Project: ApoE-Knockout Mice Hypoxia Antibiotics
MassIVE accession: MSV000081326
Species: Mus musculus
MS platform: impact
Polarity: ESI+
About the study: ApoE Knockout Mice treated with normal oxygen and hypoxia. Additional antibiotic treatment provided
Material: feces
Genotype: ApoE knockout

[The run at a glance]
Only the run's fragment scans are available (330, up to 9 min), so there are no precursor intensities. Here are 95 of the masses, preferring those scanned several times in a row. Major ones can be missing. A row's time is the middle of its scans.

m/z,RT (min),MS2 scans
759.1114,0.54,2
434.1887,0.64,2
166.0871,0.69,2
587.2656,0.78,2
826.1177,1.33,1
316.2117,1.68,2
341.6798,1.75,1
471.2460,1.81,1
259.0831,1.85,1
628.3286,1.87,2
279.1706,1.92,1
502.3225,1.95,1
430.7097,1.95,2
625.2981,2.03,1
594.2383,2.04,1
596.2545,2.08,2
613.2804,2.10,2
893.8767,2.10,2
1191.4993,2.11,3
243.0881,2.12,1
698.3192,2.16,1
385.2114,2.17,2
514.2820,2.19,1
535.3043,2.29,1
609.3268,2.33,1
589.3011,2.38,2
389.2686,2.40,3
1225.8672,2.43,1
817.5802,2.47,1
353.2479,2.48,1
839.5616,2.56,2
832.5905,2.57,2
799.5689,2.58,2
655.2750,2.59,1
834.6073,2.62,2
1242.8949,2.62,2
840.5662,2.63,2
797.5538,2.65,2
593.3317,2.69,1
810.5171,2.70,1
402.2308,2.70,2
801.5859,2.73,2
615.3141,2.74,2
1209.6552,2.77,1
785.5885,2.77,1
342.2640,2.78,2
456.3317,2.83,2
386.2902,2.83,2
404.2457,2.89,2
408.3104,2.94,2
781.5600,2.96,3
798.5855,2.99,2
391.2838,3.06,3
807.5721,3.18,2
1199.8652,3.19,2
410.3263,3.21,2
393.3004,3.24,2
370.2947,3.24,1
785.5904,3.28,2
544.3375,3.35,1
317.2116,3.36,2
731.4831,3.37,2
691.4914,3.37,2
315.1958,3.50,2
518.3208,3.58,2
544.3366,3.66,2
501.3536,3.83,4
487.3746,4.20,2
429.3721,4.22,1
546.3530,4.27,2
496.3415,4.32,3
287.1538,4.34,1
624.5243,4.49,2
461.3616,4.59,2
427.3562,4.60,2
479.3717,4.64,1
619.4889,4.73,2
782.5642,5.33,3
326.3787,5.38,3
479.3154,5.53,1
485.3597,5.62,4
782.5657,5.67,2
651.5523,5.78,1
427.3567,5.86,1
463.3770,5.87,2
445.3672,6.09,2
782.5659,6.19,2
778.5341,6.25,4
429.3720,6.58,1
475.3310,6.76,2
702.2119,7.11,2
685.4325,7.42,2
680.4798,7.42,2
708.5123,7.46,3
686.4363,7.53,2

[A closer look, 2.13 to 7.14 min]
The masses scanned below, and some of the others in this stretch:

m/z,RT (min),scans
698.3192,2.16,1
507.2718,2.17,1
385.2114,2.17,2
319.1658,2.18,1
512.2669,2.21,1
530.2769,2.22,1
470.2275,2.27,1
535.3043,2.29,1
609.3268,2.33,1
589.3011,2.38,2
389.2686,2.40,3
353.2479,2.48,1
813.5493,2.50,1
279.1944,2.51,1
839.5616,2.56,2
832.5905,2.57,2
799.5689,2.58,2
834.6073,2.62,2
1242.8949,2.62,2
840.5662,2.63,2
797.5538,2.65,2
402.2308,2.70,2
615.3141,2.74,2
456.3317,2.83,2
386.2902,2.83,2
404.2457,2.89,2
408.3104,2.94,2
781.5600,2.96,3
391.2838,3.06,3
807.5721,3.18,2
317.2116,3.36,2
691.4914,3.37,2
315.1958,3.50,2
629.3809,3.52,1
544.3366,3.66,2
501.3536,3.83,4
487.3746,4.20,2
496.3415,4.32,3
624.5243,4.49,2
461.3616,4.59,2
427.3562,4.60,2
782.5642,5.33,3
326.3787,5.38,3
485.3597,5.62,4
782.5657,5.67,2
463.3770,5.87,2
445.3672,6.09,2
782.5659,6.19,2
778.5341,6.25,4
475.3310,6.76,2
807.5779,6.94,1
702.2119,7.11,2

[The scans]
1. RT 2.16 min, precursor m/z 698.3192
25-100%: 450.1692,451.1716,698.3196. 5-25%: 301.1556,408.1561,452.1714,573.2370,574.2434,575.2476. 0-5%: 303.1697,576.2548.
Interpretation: Likely formula C35H47N5O8S ([M+H]+, ion C35H48N5O8S+). Confidence 0.74.
Assigned peaks: 303.1697 = C17H23N2O3+ | 573.2370 = C28H37N4O7S+ (C7H11NO lost) | 698.3196 = C35H48N5O8S+ precursor
Candidates for C35H47N5O8S [M+H]+, with the chance of each: C=CC1=C(C)C(Cc2[nH]c(Cc3[nH]c(CC4NC(=O)C(CC)=C4C)c(C)c3CCC(=O)O)c(CCC(=O)NCCS(=O)(=O)O)c2C)NC1=O (in silico) 0.15 | none of these 0.85

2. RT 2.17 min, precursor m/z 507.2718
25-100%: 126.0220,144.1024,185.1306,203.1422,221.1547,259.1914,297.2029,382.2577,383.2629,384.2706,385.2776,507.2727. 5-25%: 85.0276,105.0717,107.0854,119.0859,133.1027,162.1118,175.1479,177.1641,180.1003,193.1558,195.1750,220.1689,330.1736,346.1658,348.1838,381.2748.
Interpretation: Likely formula C23H42N2O8S ([M+H]+, ion C23H43N2O8S+). A better scan would help confirm this. Confidence 0.72.
Assigned peaks: 85.0276 = C4H5O2+ | 107.0854 = C8H11+ | 119.0859 = C9H11+ | 126.0220 = C2H8NO3S+ | 133.1027 = C10H13+ | 144.1024 = C7H14NO2+ | 162.1118 = C7H16NO3+ | 175.1479 = C13H19+ | 177.1641 = C13H21+ | 193.1558 = C8H21N2O3+ | 195.1750 = C13H23O+ | 203.1422 = C14H19O+ | 220.1689 = C14H22NO+ | 221.1547 = C14H21O2+ | 259.1914 = C14H27O4+ | 297.2029 = C12H29N2O6+ | 330.1736 = C16H28NO4S+ (C7H15NO4 lost) | 346.1658 = C16H28NO5S+ (C7H15NO3 lost) | 348.1838 = C16H30NO5S+ (C7H13NO3 lost) | 381.2748 = C21H37N2O4+ (C2H6O4S lost) | 382.2577 = C21H36NO5+ (C2H7NO3S lost) | 385.2776 = C22H41O3S+ (CH2N2O5 lost) | 507.2727 = C23H43N2O8S+ precursor

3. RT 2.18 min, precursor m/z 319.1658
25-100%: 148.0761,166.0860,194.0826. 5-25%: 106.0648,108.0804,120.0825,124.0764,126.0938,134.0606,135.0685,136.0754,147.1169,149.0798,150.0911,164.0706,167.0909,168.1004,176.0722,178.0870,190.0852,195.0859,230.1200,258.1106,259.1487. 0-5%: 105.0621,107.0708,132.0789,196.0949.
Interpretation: Likely formula C17H22N2O4 ([M+H]+, ion C17H23N2O4+). Confidence 0.84.
Assigned peaks: 106.0648 = C7H8N+ | 108.0804 = C7H10N+ | 120.0825 = C8H10N+ (C9H13NO4 lost) | 124.0764 = C7H10NO+ (C10H13NO3 lost) | 134.0606 = C8H8NO+ (C9H15NO3 lost) | 136.0754 = C8H10NO+ (C9H13NO3 lost) | 147.1169 = C11H15+ (C6H8N2O4 lost) | 148.0761 = C9H10NO+ (C8H13NO3 lost) | 150.0911 = C9H12NO+ (C8H11NO3 lost) | 164.0706 = C9H10NO2+ (C8H13NO2 lost) | 166.0860 = C9H12NO2+ (C8H11NO2 lost) | 176.0722 = C10H10NO2+ (C7H13NO2 lost) | 178.0870 = C10H12NO2+ (C7H11NO2 lost) | 190.0852 = C11H12NO2+ (C6H11NO2 lost) | 194.0826 = C10H12NO3+ (C7H11NO lost) | 230.1200 = C14H16NO2+ (C3H7NO2 lost) | 258.1106 = C15H16NO3+ (C2H7NO lost)

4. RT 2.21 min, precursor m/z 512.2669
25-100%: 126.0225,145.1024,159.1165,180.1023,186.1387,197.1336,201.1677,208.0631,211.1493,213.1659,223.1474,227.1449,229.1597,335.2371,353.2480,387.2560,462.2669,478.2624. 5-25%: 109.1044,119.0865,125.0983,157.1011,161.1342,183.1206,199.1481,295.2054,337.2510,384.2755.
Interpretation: Ion formula probably C26H42NO7S+. Confidence 0.83. Likely class: Steroids and steroid derivatives.
Assigned peaks: 119.0865 = C9H11+ | 126.0225 = C2H8NO3S+ | 145.1024 = C11H13+ | 157.1011 = C12H13+ | 159.1165 = C12H15+ | 161.1342 = C12H17+ | 180.1023 = C10H14NO2+ | 183.1206 = C11H19S+ | 197.1336 = C15H17+ | 199.1481 = C15H19+ | 201.1677 = C12H25S+ | 208.0631 = C7H14NO4S+ | 211.1493 = C16H19+ | 223.1474 = C17H19+ | 229.1597 = C16H21O+ | 295.2054 = C21H27O+ | 335.2371 = C24H31O+ | 337.2510 = C24H33O+ | 353.2480 = C24H33O2+

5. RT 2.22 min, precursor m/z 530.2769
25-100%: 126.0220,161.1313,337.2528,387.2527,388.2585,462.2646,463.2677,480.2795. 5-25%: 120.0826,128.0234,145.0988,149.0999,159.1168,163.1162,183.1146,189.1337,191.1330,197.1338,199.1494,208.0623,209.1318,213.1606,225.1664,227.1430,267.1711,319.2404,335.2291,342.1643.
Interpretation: Ion formula probably C26H44NO8S+. Confidence 0.62. Likely class: Steroids and steroid derivatives.
Assigned peaks: 126.0220 = C2H8NO3S+ | 149.0999 = C7H17OS+ | 159.1168 = C12H15+ | 161.1313 = C12H17+ | 163.1162 = C8H19OS+ | 197.1338 = C15H17+ | 199.1494 = C15H19+ | 209.1318 = C16H17+ | 225.1664 = C14H25S+ | 227.1430 = C16H19O+ | 319.2404 = C24H31+ | 337.2528 = C24H33O+ | 387.2527 = C24H35O4+

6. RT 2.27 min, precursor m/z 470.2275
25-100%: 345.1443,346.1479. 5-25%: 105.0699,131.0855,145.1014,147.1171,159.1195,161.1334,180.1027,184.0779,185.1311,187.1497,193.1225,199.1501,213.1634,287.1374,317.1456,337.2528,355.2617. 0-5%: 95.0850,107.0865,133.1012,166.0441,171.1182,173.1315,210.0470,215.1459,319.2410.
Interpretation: Fragments with one fitting formula: 161.1334 C12H17+, 147.1171 C11H15+, 145.1014 C11H13+.

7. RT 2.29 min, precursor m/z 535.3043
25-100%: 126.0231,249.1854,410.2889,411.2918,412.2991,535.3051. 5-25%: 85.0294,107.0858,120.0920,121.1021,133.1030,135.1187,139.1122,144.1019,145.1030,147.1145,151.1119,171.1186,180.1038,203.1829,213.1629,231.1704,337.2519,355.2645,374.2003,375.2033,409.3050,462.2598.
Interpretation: Likely formula C25H46N2O8S ([M+H]+, ion C25H47N2O8S+). Confidence 0.77.
Assigned peaks: 85.0294 = C4H5O2+ | 107.0858 = C8H11+ | 121.1021 = C9H13+ | 126.0231 = C2H8NO3S+ | 139.1122 = C9H15O+ | 144.1019 = C7H14NO2+ | 147.1145 = C6H15N2O2+ | 151.1119 = C10H15O+ | 171.1186 = C13H15+ | 180.1038 = C10H14NO2+ | 203.1829 = C12H27S+ | 213.1629 = C16H21+ | 231.1704 = C11H23N2O3+ | 249.1854 = C16H25O2+ | 374.2003 = C18H32NO5S+ (C7H15NO3 lost) | 375.2033 = C18H31O8+ (C7H16N2S lost) | 409.3050 = C23H41N2O4+ (C2H6O4S lost) | 410.2889 = C23H40NO5+ (C2H7NO3S lost) | 535.3051 = C25H47N2O8S+ precursor
Candidates for C25H46N2O8S [M+H]+, with the chance of each: C[N+](C)(C)CC(CC(=O)[O-])OC(=O)CCCCCCCC=CCCCCCC(=O)NCCS(=O)(=O)O (in silico) 0.22 | none of these 0.78

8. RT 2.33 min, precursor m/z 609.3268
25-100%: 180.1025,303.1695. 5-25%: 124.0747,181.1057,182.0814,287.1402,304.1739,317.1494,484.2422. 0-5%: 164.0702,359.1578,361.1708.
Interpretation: Likely formula C33H44N4O7 ([M+H]+, ion C33H45N4O7+). Confidence 0.85. Likely class: Tetrapyrroles and derivatives.
Assigned peaks: 164.0702 = C9H10NO2+ | 180.1025 = C10H14NO2+ | 182.0814 = C9H12NO3+ | 287.1402 = C16H19N2O3+ | 317.1494 = C17H21N2O4+ | 361.1708 = C14H25N4O7+ | 484.2422 = C26H34N3O6+ (C7H11NO lost)

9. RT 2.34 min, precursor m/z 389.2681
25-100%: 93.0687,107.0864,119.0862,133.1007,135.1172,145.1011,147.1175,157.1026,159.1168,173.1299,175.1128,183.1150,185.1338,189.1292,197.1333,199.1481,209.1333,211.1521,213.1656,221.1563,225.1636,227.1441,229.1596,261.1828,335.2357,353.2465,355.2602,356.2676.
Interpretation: The ion is C24H37O4+. Confidence 0.99. Likely class: Steroids and steroid derivatives.
Assigned peaks: 93.0687 = C7H9+ | 107.0864 = C8H11+ | 119.0862 = C9H11+ | 133.1007 = C10H13+ | 135.1172 = C10H15+ | 145.1011 = C11H13+ | 147.1175 = C11H15+ | 157.1026 = C12H13+ | 159.1168 = C12H15+ | 175.1128 = C12H15O+ | 185.1338 = C14H17+ | 189.1292 = C13H17O+ | 197.1333 = C15H17+ (C9H20O4 lost) | 199.1481 = C15H19+ (C9H18O4 lost) | 209.1333 = C16H17+ | 213.1656 = C16H21+ (C8H16O4 lost) | 225.1636 = C17H21+ (C7H16O4 lost) | 227.1441 = C16H19O+ (C8H18O3 lost) | 229.1596 = C16H21O+ (C8H16O3 lost) | 335.2357 = C24H31O+ (3 H2O lost) | 353.2465 = C24H33O2+ (2 H2O lost)

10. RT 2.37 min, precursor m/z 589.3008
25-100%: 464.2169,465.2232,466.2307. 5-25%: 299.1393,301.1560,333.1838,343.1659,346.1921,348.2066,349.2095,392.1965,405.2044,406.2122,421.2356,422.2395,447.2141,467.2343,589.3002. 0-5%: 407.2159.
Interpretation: Likely formula C33H40N4O6 ([M+H]+, ion C33H41N4O6+). Confidence 0.87. Likely class: Tetrapyrroles and derivatives.
Assigned peaks: 299.1393 = C17H19N2O3+ | 301.1560 = C17H21N2O3+ | 343.1659 = C19H23N2O4+ | 346.1921 = C22H24N3O+ | 348.2066 = C22H26N3O+ | 392.1965 = C23H26N3O3+ (C10H15NO3 lost) | 406.2122 = C24H28N3O3+ (C9H13NO3 lost) | 447.2141 = C28H31O5+ (C5H10N4O lost) | 464.2169 = C26H30N3O5+ (C7H11NO lost) | 466.2307 = C26H32N3O5+ (C7H9NO lost) | 589.3002 = C33H41N4O6+ precursor
Candidates for C33H40N4O6 [M+H]+, with the chance of each: CC=C1C(=CC2=NC(=Cc3[nH]c(CC4NC(=O)C(CC)=C4C)c(C)c3CCC(=O)O)C(CCC(=O)O)=C2C)NC(=O)C1C (in silico) 0.13 | none of these 0.87

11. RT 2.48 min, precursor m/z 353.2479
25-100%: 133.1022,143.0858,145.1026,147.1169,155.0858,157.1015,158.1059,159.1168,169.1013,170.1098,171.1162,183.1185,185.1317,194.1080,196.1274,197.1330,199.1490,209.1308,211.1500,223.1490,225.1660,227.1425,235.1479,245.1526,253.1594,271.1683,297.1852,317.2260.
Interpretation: The ion is C24H33O2+. A better scan would help confirm this. Confidence 0.97.
Assigned peaks: 133.1022 = C10H13+ | 143.0858 = C11H11+ | 145.1026 = C11H13+ | 147.1169 = C11H15+ | 155.0858 = C12H11+ (C12H22O2 lost) | 157.1015 = C12H13+ (C12H20O2 lost) | 159.1168 = C12H15+ (C12H18O2 lost) | 169.1013 = C13H13+ (C11H20O2 lost) | 171.1162 = C13H15+ (C11H18O2 lost) | 183.1185 = C14H15+ (C10H18O2 lost) | 185.1317 = C14H17+ (C10H16O2 lost) | 197.1330 = C15H17+ (C9H16O2 lost) | 199.1490 = C15H19+ (C9H14O2 lost) | 211.1500 = C16H19+ (C8H14O2 lost) | 223.1490 = C17H19+ (C7H14O2 lost) | 225.1660 = C17H21+ (C7H12O2 lost) | 227.1425 = C16H19O+ (C8H14O lost) | 235.1479 = C18H19+ (C6H14O2 lost) | 245.1526 = C16H21O2+ (C8H12 lost) | 253.1594 = C18H21O+ (C6H12O lost) | 271.1683 = C18H23O2+ (C6H10 lost) | 297.1852 = C20H25O2+ (C4H8 lost) | 317.2260 = C24H29+ (2 H2O lost)

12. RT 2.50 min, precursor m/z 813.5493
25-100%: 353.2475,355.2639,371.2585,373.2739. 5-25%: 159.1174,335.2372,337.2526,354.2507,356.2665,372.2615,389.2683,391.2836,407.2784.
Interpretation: Ion formula probably C48H77O10+. A better scan would help confirm this. Confidence 0.76.
Assigned peaks: 159.1174 = C12H15+ | 335.2372 = C24H31O+ | 337.2526 = C24H33O+ | 353.2475 = C24H33O2+ | 355.2639 = C24H35O2+ | 371.2585 = C24H35O3+ | 373.2739 = C24H37O3+ | 389.2683 = C24H37O4+ | 391.2836 = C24H39O4+ | 407.2784 = C24H39O5+
Candidates for C24H38O5 [2M+H]+, with the chance of each: CC(CCC(=O)O)C1CCC2C3C(O)C(=O)C4CC(O)CCC4(C)C3CCC12C 0.10 | none of these 0.90

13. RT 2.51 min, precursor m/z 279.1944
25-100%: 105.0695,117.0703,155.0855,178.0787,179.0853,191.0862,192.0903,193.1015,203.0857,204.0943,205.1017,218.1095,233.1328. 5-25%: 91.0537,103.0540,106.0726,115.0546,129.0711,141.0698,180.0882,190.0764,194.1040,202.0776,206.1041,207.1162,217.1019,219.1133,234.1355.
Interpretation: Fragments with one fitting formula: 117.0703 C9H9+.

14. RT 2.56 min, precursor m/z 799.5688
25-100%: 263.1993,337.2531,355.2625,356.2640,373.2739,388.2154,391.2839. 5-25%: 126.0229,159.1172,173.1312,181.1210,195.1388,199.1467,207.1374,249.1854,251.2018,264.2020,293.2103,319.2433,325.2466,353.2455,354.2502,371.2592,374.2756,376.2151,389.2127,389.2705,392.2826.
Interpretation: Ion formula probably C48H79O9+. This ion alone may not settle the call. Confidence 0.85.
Assigned peaks: 159.1172 = C12H15+ | 173.1312 = C13H17+ | 181.1210 = C11H17O2+ | 195.1388 = C12H19O2+ | 199.1467 = C15H19+ | 207.1374 = C13H19O2+ | 249.1854 = C16H25O2+ | 251.2018 = C16H27O2+ | 263.1993 = C17H27O2+ | 293.2103 = C18H29O3+ | 319.2433 = C24H31+ | 337.2531 = C24H33O+ | 353.2455 = C24H33O2+ | 355.2625 = C24H35O2+ | 371.2592 = C24H35O3+ | 373.2739 = C24H37O3+ | 389.2127 = C26H29O3+ | 389.2705 = C24H37O4+ | 391.2839 = C24H39O4+

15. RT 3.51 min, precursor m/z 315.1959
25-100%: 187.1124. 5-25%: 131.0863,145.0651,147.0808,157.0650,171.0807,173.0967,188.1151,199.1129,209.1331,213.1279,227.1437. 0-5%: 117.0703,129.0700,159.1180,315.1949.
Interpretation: [M+H]+, C20H26O3, CC(C)c1ccc2c(c1)C(=O)CC1C(C)(C(=O)O)CCCC21C, 1,4a-dimethyl-9-oxo-7-propan-2-yl-3,4,10,10a-tetrahydro-2H-phenanthrene-1-carboxylic acid [level 2]. Belongs to Prenol lipids.
Assigned peaks: 117.0703 = C9H9+ (C11H18O3 lost) | 129.0700 = C10H9+ (C10H18O3 lost) | 131.0863 = C10H11+ (C10H16O3 lost) | 145.0651 = C10H9O+ (C10H18O2 lost) | 147.0808 = C10H11O+ (C10H16O2 lost) | 157.0650 = C11H9O+ (C9H18O2 lost) | 159.1180 = C12H15+ (C8H12O3 lost) | 171.0807 = C12H11O+ (C8H16O2 lost) | 173.0967 = C12H13O+ (C8H14O2 lost) | 187.1124 = C13H15O+ (C7H12O2 lost) | 199.1129 = C14H15O+ (C6H12O2 lost) | 209.1331 = C16H17+ (C4H10O3 lost) | 213.1279 = C15H17O+ (C5H10O2 lost) | 227.1437 = C16H19O+ (C4H8O2 lost) | 315.1949 = C20H27O3+ precursor

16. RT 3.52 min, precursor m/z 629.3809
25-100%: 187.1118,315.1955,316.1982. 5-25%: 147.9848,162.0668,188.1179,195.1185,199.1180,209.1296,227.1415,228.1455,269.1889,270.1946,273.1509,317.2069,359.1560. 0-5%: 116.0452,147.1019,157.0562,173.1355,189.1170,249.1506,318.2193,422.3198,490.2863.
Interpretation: Appears at about the same time as scan 15, and the two masses fit one molecule, C20H26O3, as [M+H]+ there and [2M+H]+ here. That would make the ion C40H53O6+.
Assigned peaks: 147.1019 = C7H15O3+ | 187.1118 = C13H15O+ | 195.1185 = C15H15+ | 227.1415 = C16H19O+ | 249.1506 = C15H21O3+ | 269.1889 = C19H25O+ | 273.1509 = C17H21O3+ | 315.1955 = C20H27O3+

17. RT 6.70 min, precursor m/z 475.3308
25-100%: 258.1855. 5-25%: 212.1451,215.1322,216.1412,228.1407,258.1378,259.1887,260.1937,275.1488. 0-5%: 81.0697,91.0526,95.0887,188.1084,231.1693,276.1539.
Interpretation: Ion formula probably C31H43N2O2+. A better scan would help confirm this. Confidence 0.74.
Assigned peaks: 81.0697 = C6H9+ | 188.1084 = C12H14NO+ | 212.1451 = C15H18N+ | 228.1407 = C15H18NO+ | 258.1855 = C17H24NO+

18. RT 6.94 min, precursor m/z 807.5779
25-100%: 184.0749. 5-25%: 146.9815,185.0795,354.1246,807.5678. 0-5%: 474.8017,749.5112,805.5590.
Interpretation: Ion formula probably C46H81NO8P+. What was isolated is the M+1 isotope of that ion. Confidence 0.64.

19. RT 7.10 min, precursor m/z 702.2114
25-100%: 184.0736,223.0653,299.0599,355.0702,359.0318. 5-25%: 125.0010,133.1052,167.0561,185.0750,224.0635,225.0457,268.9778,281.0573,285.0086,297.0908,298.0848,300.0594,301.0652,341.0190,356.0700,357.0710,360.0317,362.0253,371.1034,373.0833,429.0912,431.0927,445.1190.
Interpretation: Reads as siloxane background ion. Confidence 0.95.

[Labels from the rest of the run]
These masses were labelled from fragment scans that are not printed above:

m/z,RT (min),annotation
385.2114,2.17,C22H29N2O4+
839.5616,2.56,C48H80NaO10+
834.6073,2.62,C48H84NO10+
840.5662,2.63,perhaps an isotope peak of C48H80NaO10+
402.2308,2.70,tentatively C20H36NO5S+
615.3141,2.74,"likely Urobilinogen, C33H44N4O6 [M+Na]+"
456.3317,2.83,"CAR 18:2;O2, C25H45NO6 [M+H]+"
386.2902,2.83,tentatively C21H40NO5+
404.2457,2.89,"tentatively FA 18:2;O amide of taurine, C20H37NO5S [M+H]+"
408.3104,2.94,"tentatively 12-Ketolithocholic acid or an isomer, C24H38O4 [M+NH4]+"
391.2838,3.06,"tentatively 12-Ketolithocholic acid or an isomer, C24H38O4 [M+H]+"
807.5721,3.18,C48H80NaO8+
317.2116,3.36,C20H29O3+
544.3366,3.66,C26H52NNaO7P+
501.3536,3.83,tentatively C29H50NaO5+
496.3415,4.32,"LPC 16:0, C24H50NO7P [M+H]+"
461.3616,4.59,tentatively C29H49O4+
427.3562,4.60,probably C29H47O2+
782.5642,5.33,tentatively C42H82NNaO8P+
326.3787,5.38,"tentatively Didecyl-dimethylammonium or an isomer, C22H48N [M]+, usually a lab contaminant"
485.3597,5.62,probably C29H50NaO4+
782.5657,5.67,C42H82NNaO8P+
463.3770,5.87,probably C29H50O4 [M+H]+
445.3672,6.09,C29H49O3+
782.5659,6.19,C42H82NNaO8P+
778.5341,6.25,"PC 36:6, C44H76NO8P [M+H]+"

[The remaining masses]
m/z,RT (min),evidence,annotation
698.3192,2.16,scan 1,probably C35H47N5O8S [M+H]+
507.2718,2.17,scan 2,probably C23H42N2O8S [M+H]+
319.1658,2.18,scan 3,probably C17H22N2O4 [M+H]+
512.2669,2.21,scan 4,tentatively C26H42NO7S+
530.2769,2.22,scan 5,tentatively C26H44NO8S+
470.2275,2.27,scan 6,unlabelled
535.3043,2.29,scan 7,probably C25H46N2O8S [M+H]+
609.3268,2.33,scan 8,probably C33H44N4O7 [M+H]+
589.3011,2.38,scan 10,probably C33H40N4O6 [M+H]+
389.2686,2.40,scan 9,C24H37O4+
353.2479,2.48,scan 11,probably C24H33O2+
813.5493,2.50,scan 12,tentatively C48H77O10+
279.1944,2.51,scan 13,unlabelled
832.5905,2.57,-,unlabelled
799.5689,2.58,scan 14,tentatively C48H79O9+
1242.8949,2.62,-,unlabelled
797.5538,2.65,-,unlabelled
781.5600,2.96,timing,probably [2M+H]+ of the molecule that gives 408.3104 (tentatively 12-Ketolithocholic acid or an isomer)
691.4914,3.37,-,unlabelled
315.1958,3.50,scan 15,"putatively 1,4a-dimethyl-9-oxo-7-propan-2-yl-3,4,10,10a-tetrahydro-2H-phenanthrene-1-carboxylic acid, C20H26O3 [M+H]+"
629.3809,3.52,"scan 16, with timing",probably [2M+H]+ of the molecule that gives 315.1958 (C20H26O3)
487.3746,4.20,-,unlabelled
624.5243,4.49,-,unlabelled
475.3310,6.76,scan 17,tentatively C31H43N2O2+
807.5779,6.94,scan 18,perhaps an isotope peak of C46H81NO8P+
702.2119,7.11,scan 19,probably a siloxane background ion

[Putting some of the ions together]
- At 2.94 min, 2 masses probably come from one molecule, tentatively 12-Ketolithocholic acid or an isomer (C24H38O4): 408.3104 [M+NH4]+ and 781.5600 [2M+H]+.
- At 3.50 min, 2 masses probably come from one molecule, putatively 1,4a-dimethyl-9-oxo-7-propan-2-yl-3,4,10,10a-tetrahydro-2H-phenanthrene-1-carboxylic acid (C20H26O3): 315.1958 [M+H]+ and 629.3809 [2M+H]+.